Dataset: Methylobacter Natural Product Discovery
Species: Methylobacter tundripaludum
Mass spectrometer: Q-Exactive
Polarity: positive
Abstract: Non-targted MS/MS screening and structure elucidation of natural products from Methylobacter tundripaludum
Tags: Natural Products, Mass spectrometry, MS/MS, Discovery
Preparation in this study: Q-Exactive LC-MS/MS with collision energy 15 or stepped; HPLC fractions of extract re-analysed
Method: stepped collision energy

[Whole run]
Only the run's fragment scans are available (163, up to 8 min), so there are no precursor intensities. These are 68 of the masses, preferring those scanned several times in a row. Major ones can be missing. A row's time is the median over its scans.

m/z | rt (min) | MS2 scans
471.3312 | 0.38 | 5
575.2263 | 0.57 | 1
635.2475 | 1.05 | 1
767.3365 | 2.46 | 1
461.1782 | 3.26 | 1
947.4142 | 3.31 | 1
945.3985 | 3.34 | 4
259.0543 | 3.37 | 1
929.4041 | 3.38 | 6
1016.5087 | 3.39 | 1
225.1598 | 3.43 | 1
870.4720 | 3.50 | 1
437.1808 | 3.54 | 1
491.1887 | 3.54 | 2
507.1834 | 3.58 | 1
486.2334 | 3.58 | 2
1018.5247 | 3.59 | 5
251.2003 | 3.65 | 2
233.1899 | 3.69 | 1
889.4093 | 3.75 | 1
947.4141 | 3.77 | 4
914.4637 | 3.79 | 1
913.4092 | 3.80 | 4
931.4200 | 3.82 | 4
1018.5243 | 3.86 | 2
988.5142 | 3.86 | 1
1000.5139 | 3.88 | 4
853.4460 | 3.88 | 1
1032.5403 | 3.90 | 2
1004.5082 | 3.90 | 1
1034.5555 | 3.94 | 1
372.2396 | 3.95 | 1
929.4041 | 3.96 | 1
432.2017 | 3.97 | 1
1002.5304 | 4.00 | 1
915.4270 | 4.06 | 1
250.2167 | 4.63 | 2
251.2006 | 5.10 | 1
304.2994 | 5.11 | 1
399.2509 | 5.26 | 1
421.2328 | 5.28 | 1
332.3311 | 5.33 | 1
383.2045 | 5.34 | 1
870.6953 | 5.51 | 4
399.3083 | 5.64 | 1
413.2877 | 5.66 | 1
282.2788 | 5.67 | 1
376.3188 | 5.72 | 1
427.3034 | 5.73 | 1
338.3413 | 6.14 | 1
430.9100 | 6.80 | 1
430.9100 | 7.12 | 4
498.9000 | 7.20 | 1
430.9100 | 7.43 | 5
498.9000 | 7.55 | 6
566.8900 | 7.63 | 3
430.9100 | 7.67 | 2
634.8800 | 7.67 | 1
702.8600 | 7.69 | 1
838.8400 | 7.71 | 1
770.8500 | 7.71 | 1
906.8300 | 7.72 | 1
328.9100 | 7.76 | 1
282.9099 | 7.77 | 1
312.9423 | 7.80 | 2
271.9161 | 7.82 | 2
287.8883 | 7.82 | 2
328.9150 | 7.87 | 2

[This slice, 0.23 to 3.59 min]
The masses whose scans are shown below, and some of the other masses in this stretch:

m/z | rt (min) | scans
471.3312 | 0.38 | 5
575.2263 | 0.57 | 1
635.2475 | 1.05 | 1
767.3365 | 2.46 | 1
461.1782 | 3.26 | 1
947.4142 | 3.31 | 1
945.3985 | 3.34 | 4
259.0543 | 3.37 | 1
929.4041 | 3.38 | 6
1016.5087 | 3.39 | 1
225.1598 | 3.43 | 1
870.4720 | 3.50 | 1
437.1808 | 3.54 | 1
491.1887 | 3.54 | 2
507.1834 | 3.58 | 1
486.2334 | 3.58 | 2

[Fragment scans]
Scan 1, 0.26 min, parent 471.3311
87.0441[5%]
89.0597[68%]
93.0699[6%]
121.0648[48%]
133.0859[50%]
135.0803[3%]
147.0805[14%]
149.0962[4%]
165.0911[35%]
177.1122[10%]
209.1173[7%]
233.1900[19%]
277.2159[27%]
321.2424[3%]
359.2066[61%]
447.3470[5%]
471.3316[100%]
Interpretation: Likely CC(C)(C)CC(C)(C)c1ccc(OCCOCCOCCOCCOCCOCCO)cc1 (C26H46O7, [M+H]+). Confidence 0.71.
Annotated peaks:
- 471.3316 = precursor
- 359.2066 = C18H31O7+
- 321.2424 = C20H33O3+
- 277.2159 = C18H29O2+
- 233.1900 = C16H25O+
- 209.1173 = C12H17O3+
- 165.0911 = C10H13O2+
- 149.0962 = C10H13O+
- 147.0805 = C10H11O+
- 135.0803 = C9H11O+
- 121.0648 = C8H9O+
- 93.0699 = C7H9+
- 87.0441 = C4H7O2+
Candidates for C26H46O7 [M+H]+, with the chance of each:
- CC(C)(C)CC(C)(C)c1ccc(OCCOCCOCCOCCOCCOCCO)cc1, p=0.71
- none of these, p=0.29

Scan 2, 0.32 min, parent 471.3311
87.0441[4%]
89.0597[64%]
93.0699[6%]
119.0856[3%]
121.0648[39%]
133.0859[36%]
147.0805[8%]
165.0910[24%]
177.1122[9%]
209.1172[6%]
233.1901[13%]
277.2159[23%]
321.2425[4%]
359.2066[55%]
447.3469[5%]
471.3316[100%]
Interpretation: Likely CC(C)(C)CC(C)(C)c1ccc(OCCOCCOCCOCCOCCOCCO)cc1 (C26H46O7, [M+H]+). Confidence 0.71. Class: Benzene and substituted derivatives.
Annotated peaks:
- 471.3316 = precursor
- 359.2066 = C18H31O7+
- 321.2425 = C20H33O3+
- 277.2159 = C18H29O2+
- 233.1901 = C16H25O+
- 209.1172 = C12H17O3+
- 165.0910 = C10H13O2+
- 147.0805 = C10H11O+
- 121.0648 = C8H9O+
- 119.0856 = C9H11+
- 93.0699 = C7H9+
- 87.0441 = C4H7O2+
Candidates for C26H46O7 [M+H]+, with the chance of each:
- CC(C)(C)CC(C)(C)c1ccc(OCCOCCOCCOCCOCCOCCO)cc1, p=0.71
- none of these, p=0.29

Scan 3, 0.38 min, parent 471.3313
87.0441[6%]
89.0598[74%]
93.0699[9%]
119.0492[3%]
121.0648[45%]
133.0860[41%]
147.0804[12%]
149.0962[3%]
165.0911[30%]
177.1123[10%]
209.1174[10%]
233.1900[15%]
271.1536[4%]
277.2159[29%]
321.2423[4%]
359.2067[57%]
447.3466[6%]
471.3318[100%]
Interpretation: Likely CC(C)(C)CC(C)(C)c1ccc(OCCOCCOCCOCCOCCOCCO)cc1 (C26H46O7, [M+H]+). Confidence 0.71. Class: Benzene and substituted derivatives.
Annotated peaks:
- 471.3318 = precursor
- 359.2067 = C18H31O7+
- 321.2423 = C20H33O3+
- 277.2159 = C18H29O2+
- 271.1536 = C14H23O5+
- 233.1900 = C16H25O+
- 209.1174 = C12H17O3+
- 165.0911 = C10H13O2+
- 149.0962 = C10H13O+
- 147.0804 = C10H11O+
- 121.0648 = C8H9O+
- 119.0492 = C8H7O+
- 93.0699 = C7H9+
- 87.0441 = C4H7O2+
Candidates for C26H46O7 [M+H]+, with the chance of each:
- CC(C)(C)CC(C)(C)c1ccc(OCCOCCOCCOCCOCCOCCO)cc1, p=0.71
- none of these, p=0.29

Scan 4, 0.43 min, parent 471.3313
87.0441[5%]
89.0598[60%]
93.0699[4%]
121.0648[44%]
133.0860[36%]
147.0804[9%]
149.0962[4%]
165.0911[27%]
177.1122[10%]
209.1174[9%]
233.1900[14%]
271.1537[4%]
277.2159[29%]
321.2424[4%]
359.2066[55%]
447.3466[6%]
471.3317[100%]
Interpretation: Likely CC(C)(C)CC(C)(C)c1ccc(OCCOCCOCCOCCOCCOCCO)cc1 (C26H46O7, [M+H]+). Confidence 0.71. Class: Benzene and substituted derivatives.
Annotated peaks:
- 471.3317 = precursor
- 359.2066 = C18H31O7+
- 321.2424 = C20H33O3+
- 277.2159 = C18H29O2+
- 271.1537 = C14H23O5+
- 233.1900 = C16H25O+
- 209.1174 = C12H17O3+
- 165.0911 = C10H13O2+
- 149.0962 = C10H13O+
- 147.0804 = C10H11O+
- 121.0648 = C8H9O+
- 93.0699 = C7H9+
- 87.0441 = C4H7O2+
Candidates for C26H46O7 [M+H]+, with the chance of each:
- CC(C)(C)CC(C)(C)c1ccc(OCCOCCOCCOCCOCCOCCO)cc1, p=0.71
- none of these, p=0.29

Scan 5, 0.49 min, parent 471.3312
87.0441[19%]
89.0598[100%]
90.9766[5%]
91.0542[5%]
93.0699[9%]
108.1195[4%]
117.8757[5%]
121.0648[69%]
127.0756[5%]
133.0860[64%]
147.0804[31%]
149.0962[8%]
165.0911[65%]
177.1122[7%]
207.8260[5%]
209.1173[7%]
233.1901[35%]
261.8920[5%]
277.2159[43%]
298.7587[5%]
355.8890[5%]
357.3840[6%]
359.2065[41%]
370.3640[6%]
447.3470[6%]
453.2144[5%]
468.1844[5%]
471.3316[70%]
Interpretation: Likely CC(C)(C)CC(C)(C)c1ccc(OCCOCCOCCOCCOCCOCCO)cc1 (C26H46O7, [M+H]+). Confidence 0.70.
Annotated peaks:
- 471.3316 = precursor
- 359.2065 = C18H31O7+
- 277.2159 = C18H29O2+
- 233.1901 = C16H25O+
- 209.1173 = C12H17O3+
- 165.0911 = C10H13O2+
- 149.0962 = C10H13O+
- 147.0804 = C10H11O+
- 127.0756 = C7H11O2+
- 121.0648 = C8H9O+
- 93.0699 = C7H9+
- 91.0542 = C7H7+
- 87.0441 = C4H7O2+
Candidates for C26H46O7 [M+H]+, with the chance of each:
- CC(C)(C)CC(C)(C)c1ccc(OCCOCCOCCOCCOCCOCCO)cc1, p=0.70
- none of these, p=0.30

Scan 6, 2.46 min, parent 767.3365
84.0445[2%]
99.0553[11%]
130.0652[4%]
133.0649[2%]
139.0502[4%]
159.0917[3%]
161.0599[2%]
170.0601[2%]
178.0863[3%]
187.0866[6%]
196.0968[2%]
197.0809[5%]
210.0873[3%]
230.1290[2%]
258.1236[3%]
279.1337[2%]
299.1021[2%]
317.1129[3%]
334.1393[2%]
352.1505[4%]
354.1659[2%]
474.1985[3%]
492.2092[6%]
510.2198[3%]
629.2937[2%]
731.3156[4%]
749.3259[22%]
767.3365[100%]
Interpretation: Tentative composition C36H47N8O11+. Confidence 0.57.
Annotated peaks:
- 767.3365 = precursor
- 749.3259 = C36H45N8O10+ (loss of H2O)
- 731.3156 = C36H43N8O9+ (loss of 2 H2O)
- 492.2092 = C22H30N5O8+
- 334.1393 = C16H20N3O5+
- 317.1129 = C16H17N2O5+
- 299.1021 = C16H15N2O4+
- 279.1337 = C14H19N2O4+
- 258.1236 = C14H16N3O2+
- 230.1290 = C13H16N3O+
- 210.0873 = C9H12N3O3+
- 197.0809 = C10H13O4+
- 196.0968 = C10H14NO3+
- 187.0866 = C11H11N2O+
- 178.0863 = C10H12NO2+
- 170.0601 = C11H8NO+
- 161.0599 = C10H9O2+
- 159.0917 = C10H11N2+
- 139.0502 = C6H7N2O2+
- 133.0649 = C9H9O+
- 130.0652 = C9H8N+
- 99.0553 = C4H7N2O+
- 84.0445 = C4H6NO+

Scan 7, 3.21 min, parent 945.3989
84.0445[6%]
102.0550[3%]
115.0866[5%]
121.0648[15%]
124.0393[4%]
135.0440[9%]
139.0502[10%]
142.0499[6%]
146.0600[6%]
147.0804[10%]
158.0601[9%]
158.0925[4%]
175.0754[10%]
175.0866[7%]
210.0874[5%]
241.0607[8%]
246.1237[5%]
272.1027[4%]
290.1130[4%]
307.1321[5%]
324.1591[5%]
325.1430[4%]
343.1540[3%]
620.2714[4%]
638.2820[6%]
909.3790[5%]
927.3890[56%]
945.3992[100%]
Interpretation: Mass differences fit H2O to 927.3890. Fragments with one fitting formula: 142.0499 C6H8NO3+, 139.0502 C6H7N2O2+, 124.0393 C6H6NO2+, 121.0648 C8H9O+, 115.0866 C5H11N2O+, 102.0550 C4H8NO2+, 84.0445 C4H6NO+.

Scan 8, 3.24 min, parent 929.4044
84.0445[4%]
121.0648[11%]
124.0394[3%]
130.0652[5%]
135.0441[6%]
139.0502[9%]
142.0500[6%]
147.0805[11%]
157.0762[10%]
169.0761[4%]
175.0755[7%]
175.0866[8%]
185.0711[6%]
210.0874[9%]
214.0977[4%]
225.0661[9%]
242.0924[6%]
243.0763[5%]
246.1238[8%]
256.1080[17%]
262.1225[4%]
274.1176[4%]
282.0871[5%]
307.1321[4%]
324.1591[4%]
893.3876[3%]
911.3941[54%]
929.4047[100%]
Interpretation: Tentative composition C46H57N8O13+. This ion alone may not settle the call. Confidence 0.68.
Annotated peaks:
- 929.4047 = precursor
- 911.3941 = C46H55N8O12+ (loss of H2O)
- 893.3876 = C46H53N8O11+ (loss of 2 H2O)
- 324.1591 = C20H22NO3+
- 282.0871 = C15H12N3O3+
- 262.1225 = C18H16NO+
- 256.1080 = C14H14N3O2+
- 246.1238 = C13H16N3O2+
- 243.0763 = C13H11N2O3+
- 242.0924 = C13H12N3O2+
- 225.0661 = C13H9N2O2+
- 214.0977 = C12H12N3O+
- 210.0874 = C9H12N3O3+
- 185.0711 = C11H9N2O+
- 175.0866 = C10H11N2O+
- 175.0755 = C11H11O2+
- 169.0761 = C11H9N2+
- 157.0762 = C10H9N2+
- 147.0805 = C10H11O+
- 142.0500 = C6H8NO3+
- 139.0502 = C6H7N2O2+
- 135.0441 = C8H7O2+
- 130.0652 = C9H8N+
- 124.0394 = C6H6NO2+
- 121.0648 = C8H9O+
- 84.0445 = C4H6NO+

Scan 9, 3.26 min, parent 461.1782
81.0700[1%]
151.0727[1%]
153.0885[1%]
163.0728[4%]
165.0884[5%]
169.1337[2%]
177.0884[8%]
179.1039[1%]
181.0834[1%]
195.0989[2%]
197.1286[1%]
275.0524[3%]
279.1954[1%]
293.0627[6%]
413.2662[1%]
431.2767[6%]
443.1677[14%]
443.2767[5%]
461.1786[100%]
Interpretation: Tentative composition C22H30NaO9+. Confidence 0.64.
Annotated peaks:
- 461.1786 = precursor
- 443.1677 = C22H28NaO8+ (loss of H2O)
- 293.0627 = C12H14NaO7+
- 279.1954 = C17H27O3+
- 275.0524 = C12H12NaO6+
- 195.0989 = C9H16NaO3+
- 181.0834 = C8H14NaO3+
- 179.1039 = C9H16NaO2+
- 177.0884 = C9H14NaO2+
- 165.0884 = C8H14NaO2+
- 163.0728 = C8H12NaO2+
- 153.0885 = C7H14NaO2+
- 151.0727 = C7H12NaO2+
- 81.0700 = C6H9+

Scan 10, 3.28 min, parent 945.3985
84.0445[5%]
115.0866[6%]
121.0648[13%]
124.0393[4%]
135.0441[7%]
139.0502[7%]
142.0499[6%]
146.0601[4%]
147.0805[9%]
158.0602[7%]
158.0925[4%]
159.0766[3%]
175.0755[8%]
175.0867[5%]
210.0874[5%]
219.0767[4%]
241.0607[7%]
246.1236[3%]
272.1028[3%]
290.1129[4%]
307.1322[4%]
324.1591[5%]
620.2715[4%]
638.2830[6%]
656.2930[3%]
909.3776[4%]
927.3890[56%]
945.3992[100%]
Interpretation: Mass differences fit H2O to 927.3890. Fragments with one fitting formula: 159.0766 C6H11N2O3+, 158.0925 C6H12N3O2+, 142.0499 C6H8NO3+, 139.0502 C6H7N2O2+, 124.0393 C6H6NO2+, 121.0648 C8H9O+, 115.0866 C5H11N2O+, 84.0445 C4H6NO+.

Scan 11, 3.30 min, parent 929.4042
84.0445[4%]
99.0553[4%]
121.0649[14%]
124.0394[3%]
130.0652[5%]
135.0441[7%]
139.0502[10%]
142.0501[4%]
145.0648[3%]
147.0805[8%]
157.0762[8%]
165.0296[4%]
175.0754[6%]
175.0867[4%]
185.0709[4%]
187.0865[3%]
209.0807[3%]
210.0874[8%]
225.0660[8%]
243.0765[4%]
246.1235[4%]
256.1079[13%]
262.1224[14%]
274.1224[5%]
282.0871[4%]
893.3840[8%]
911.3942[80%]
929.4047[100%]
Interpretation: Tentative composition C46H57N8O13+. This ion alone may not settle the call. Confidence 0.72.
Annotated peaks:
- 929.4047 = precursor
- 911.3942 = C46H55N8O12+ (loss of H2O)
- 893.3840 = C46H53N8O11+ (loss of 2 H2O)
- 282.0871 = C15H12N3O3+
- 274.1224 = C19H16NO+
- 262.1224 = C18H16NO+
- 256.1079 = C14H14N3O2+
- 246.1235 = C13H16N3O2+
- 243.0765 = C13H11N2O3+
- 225.0660 = C13H9N2O2+
- 210.0874 = C9H12N3O3+
- 209.0807 = C11H13O4+
- 187.0865 = C11H11N2O+
- 185.0709 = C11H9N2O+
- 175.0867 = C10H11N2O+
- 175.0754 = C11H11O2+
- 165.0296 = C7H5N2O3+
- 157.0762 = C10H9N2+
- 147.0805 = C10H11O+
- 142.0501 = C6H8NO3+
- 139.0502 = C6H7N2O2+
- 135.0441 = C8H7O2+
- 130.0652 = C9H8N+
- 124.0394 = C6H6NO2+
- 121.0649 = C8H9O+
- 99.0553 = C4H7N2O+
- 84.0445 = C4H6NO+

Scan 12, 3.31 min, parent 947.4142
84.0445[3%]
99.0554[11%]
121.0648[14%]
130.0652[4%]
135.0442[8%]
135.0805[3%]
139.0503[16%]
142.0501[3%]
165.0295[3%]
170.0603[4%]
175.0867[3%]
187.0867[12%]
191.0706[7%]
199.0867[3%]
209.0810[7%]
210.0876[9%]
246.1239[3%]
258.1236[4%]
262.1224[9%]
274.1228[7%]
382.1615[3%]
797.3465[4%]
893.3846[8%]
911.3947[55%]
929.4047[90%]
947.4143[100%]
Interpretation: Tentative composition C46H59N8O14+. Confidence 0.54.
Annotated peaks:
- 947.4143 = precursor
- 929.4047 = C46H57N8O13+ (loss of H2O)
- 911.3947 = C46H55N8O12+ (loss of 2 H2O)
- 893.3846 = C46H53N8O11+ (loss of 3 H2O)
- 274.1228 = C19H16NO+
- 262.1224 = C18H16NO+
- 258.1236 = C14H16N3O2+
- 210.0876 = C9H12N3O3+
- 209.0810 = C11H13O4+
- 191.0706 = C11H11O3+
- 187.0867 = C11H11N2O+
- 170.0603 = C11H8NO+
- 139.0503 = C6H7N2O2+
- 135.0442 = C8H7O2+
- 121.0648 = C8H9O+
- 99.0554 = C4H7N2O+

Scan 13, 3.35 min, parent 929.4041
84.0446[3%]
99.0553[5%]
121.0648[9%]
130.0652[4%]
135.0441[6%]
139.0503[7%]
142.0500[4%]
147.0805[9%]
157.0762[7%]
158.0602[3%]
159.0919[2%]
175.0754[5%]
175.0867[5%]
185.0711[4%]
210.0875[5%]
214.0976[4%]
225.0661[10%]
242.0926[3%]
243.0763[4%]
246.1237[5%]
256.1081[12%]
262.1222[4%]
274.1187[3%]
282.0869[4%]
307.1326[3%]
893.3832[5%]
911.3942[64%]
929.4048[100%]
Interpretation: Tentative composition C46H57N8O13+. This ion alone may not settle the call. Confidence 0.68.
Annotated peaks:
- 929.4048 = precursor
- 911.3942 = C46H55N8O12+ (loss of H2O)
- 893.3832 = C46H53N8O11+ (loss of 2 H2O)
- 282.0869 = C15H12N3O3+
- 274.1187 = C14H16N3O3+
- 262.1222 = C18H16NO+
- 256.1081 = C14H14N3O2+
- 246.1237 = C13H16N3O2+
- 243.0763 = C13H11N2O3+
- 242.0926 = C13H12N3O2+
- 225.0661 = C13H9N2O2+
- 214.0976 = C12H12N3O+
- 210.0875 = C9H12N3O3+
- 185.0711 = C11H9N2O+
- 175.0867 = C10H11N2O+
- 175.0754 = C11H11O2+
- 158.0602 = C10H8NO+
- 157.0762 = C10H9N2+
- 147.0805 = C10H11O+
- 142.0500 = C6H8NO3+
- 139.0503 = C6H7N2O2+
- 135.0441 = C8H7O2+
- 130.0652 = C9H8N+
- 121.0648 = C8H9O+
- 99.0553 = C4H7N2O+
- 84.0446 = C4H6NO+

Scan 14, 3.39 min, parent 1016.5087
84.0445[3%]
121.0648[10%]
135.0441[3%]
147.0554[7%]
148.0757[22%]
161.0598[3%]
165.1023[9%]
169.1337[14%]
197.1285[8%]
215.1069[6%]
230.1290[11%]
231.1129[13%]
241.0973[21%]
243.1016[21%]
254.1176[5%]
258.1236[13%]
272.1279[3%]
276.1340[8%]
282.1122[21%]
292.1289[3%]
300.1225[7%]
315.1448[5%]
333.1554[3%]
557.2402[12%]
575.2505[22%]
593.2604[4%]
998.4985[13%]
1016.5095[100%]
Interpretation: Mass differences fit H2O to 998.4985. Fragments with one fitting formula: 169.1337 C9H17N2O+, 165.1023 C9H13N2O+, 121.0648 C8H9O+, 84.0445 C4H6NO+.

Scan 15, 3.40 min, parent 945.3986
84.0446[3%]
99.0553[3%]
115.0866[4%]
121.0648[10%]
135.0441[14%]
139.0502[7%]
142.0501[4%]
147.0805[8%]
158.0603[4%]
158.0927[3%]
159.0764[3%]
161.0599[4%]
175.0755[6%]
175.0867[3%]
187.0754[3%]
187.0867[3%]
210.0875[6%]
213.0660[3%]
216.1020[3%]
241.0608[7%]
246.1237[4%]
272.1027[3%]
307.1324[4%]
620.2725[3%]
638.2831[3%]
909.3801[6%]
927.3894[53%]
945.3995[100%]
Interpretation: Mass differences fit H2O to 927.3894, 2 H2O to 909.3801. Fragments with one fitting formula: 159.0764 C6H11N2O3+, 142.0501 C6H8NO3+, 139.0502 C6H7N2O2+, 121.0648 C8H9O+, 115.0866 C5H11N2O+, 99.0553 C4H7N2O+, 84.0446 C4H6NO+.

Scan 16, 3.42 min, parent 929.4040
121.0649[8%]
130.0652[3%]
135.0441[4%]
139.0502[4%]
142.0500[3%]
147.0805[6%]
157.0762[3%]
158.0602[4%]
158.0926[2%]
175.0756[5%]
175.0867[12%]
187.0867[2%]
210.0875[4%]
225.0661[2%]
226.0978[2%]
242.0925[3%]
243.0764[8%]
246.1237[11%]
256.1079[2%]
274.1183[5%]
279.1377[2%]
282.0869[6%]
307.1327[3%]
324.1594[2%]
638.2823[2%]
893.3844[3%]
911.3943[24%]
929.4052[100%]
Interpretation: Likely formula C46H56N8O13 ([M+H]+, ion C46H57N8O13+). This scan alone may not settle the call. Confidence 0.74.
Annotated peaks:
- 929.4052 = precursor
- 911.3943 = C46H55N8O12+ (loss of H2O)
- 893.3844 = C46H53N8O11+ (loss of 2 H2O)
- 324.1594 = C20H22NO3+
- 282.0869 = C15H12N3O3+
- 279.1377 = C19H19O2+
- 274.1183 = C14H16N3O3+
- 256.1079 = C14H14N3O2+
- 246.1237 = C13H16N3O2+
- 243.0764 = C13H11N2O3+
- 242.0925 = C13H12N3O2+
- 226.0978 = C13H12N3O+
- 225.0661 = C13H9N2O2+
- 210.0875 = C9H12N3O3+
- 187.0867 = C11H11N2O+
- 175.0867 = C10H11N2O+
- 175.0756 = C11H11O2+
- 158.0926 = C6H12N3O2+
- 158.0602 = C10H8NO+
- 157.0762 = C10H9N2+
- 147.0805 = C10H11O+
- 142.0500 = C6H8NO3+
- 139.0502 = C6H7N2O2+
- 135.0441 = C8H7O2+
- 130.0652 = C9H8N+
- 121.0649 = C8H9O+

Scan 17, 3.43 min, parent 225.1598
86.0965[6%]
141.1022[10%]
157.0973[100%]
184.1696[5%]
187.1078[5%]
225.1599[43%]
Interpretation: Composition C12H21N2O2+; not identified further. Confidence 0.98.
Annotated peaks:
- 225.1599 = precursor
- 157.0973 = C7H13N2O2+ (loss of C5H8)
- 141.1022 = C7H13N2O+ (loss of C5H8O)
- 86.0965 = C5H12N+

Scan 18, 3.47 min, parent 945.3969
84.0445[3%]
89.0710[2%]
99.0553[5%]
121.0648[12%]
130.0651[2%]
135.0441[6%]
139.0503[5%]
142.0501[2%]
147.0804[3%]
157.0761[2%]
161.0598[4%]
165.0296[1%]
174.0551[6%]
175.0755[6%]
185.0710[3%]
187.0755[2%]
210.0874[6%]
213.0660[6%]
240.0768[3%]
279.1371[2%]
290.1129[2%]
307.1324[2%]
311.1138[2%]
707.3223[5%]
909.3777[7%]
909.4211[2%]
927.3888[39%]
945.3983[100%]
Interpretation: Mass differences fit H2O to 927.3888, 2 H2O to 909.3777. Fragments with one fitting formula: 142.0501 C6H8NO3+, 139.0503 C6H7N2O2+, 121.0648 C8H9O+, 99.0553 C4H7N2O+, 89.0710 C3H9N2O+, 84.0445 C4H6NO+.

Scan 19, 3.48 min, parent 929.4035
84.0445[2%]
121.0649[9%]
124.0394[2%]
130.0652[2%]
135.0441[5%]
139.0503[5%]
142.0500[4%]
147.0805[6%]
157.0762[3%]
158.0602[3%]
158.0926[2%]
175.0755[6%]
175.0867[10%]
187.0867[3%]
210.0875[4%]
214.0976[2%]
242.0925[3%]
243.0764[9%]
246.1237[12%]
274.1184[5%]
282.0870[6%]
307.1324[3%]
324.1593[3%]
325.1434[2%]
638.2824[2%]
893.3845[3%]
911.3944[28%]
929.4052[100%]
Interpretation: Likely formula C46H56N8O13 ([M+H]+, ion C46H57N8O13+). This scan alone may not settle the call. Confidence 0.73.
Annotated peaks:
- 929.4052 = precursor
- 911.3944 = C46H55N8O12+ (loss of H2O)
- 893.3845 = C46H53N8O11+ (loss of 2 H2O)
- 324.1593 = C20H22NO3+
- 282.0870 = C15H12N3O3+
- 274.1184 = C14H16N3O3+
- 246.1237 = C13H16N3O2+
- 243.0764 = C13H11N2O3+
- 242.0925 = C13H12N3O2+
- 214.0976 = C12H12N3O+
- 210.0875 = C9H12N3O3+
- 187.0867 = C11H11N2O+
- 175.0867 = C10H11N2O+
- 175.0755 = C11H11O2+
- 158.0926 = C6H12N3O2+
- 158.0602 = C10H8NO+
- 157.0762 = C10H9N2+
- 147.0805 = C10H11O+
- 142.0500 = C6H8NO3+
- 139.0503 = C6H7N2O2+
- 135.0441 = C8H7O2+
- 130.0652 = C9H8N+
- 124.0394 = C6H6NO2+
- 121.0649 = C8H9O+
- 84.0445 = C4H6NO+

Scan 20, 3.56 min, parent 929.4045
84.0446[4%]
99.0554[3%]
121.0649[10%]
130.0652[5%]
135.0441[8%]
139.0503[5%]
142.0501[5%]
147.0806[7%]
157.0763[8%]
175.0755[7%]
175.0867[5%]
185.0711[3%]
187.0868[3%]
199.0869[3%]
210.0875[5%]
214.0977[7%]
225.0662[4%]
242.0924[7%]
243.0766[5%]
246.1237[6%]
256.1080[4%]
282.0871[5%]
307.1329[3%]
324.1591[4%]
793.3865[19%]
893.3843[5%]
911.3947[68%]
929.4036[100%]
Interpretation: Likely formula C46H56N8O13 ([M+H]+, ion C46H57N8O13+). This scan alone may not settle the call. Confidence 0.76.
Annotated peaks:
- 929.4036 = precursor
- 911.3947 = C46H55N8O12+ (loss of H2O)
- 893.3843 = C46H53N8O11+ (loss of 2 H2O)
- 793.3865 = C39H53N8O10+
- 324.1591 = C20H22NO3+
- 282.0871 = C15H12N3O3+
- 256.1080 = C14H14N3O2+
- 246.1237 = C13H16N3O2+
- 243.0766 = C13H11N2O3+
- 242.0924 = C13H12N3O2+
- 225.0662 = C13H9N2O2+
- 214.0977 = C12H12N3O+
- 210.0875 = C9H12N3O3+
- 199.0869 = C12H11N2O+
- 187.0868 = C11H11N2O+
- 185.0711 = C11H9N2O+
- 175.0867 = C10H11N2O+
- 175.0755 = C11H11O2+
- 157.0763 = C10H9N2+
- 147.0806 = C10H11O+
- 142.0501 = C6H8NO3+
- 139.0503 = C6H7N2O2+
- 135.0441 = C8H7O2+
- 130.0652 = C9H8N+
- 121.0649 = C8H9O+
- 84.0446 = C4H6NO+

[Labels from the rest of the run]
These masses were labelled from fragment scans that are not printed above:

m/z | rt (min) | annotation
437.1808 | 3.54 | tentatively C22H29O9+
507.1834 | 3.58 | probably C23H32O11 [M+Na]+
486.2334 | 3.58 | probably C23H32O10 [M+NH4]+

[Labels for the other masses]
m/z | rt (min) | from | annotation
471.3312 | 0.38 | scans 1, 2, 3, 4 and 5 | likely CC(C)(C)CC(C)(C)c1ccc(OCCOCCOCCOCCOCCOCCO)cc1, C26H46O7 [M+H]+, usually a lab contaminant
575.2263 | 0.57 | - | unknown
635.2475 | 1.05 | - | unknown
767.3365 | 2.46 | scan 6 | tentatively C36H47N8O11+
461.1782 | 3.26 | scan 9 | tentatively C22H30NaO9+
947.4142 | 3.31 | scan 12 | tentatively C46H59N8O14+
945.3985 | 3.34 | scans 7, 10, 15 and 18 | unknown
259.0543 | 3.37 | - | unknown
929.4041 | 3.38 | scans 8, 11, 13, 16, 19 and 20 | probably C46H56N8O13 [M+H]+
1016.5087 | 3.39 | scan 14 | unknown
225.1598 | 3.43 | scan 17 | C12H21N2O2+
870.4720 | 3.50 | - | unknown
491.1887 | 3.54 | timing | probably [M+Na]+ of the molecule that gives 486.2334 (C23H32O10)

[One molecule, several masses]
- At 3.58 min, 2 masses probably come from one molecule, C23H32O10: 486.2334 [M+NH4]+ and 491.1887 [M+Na]+.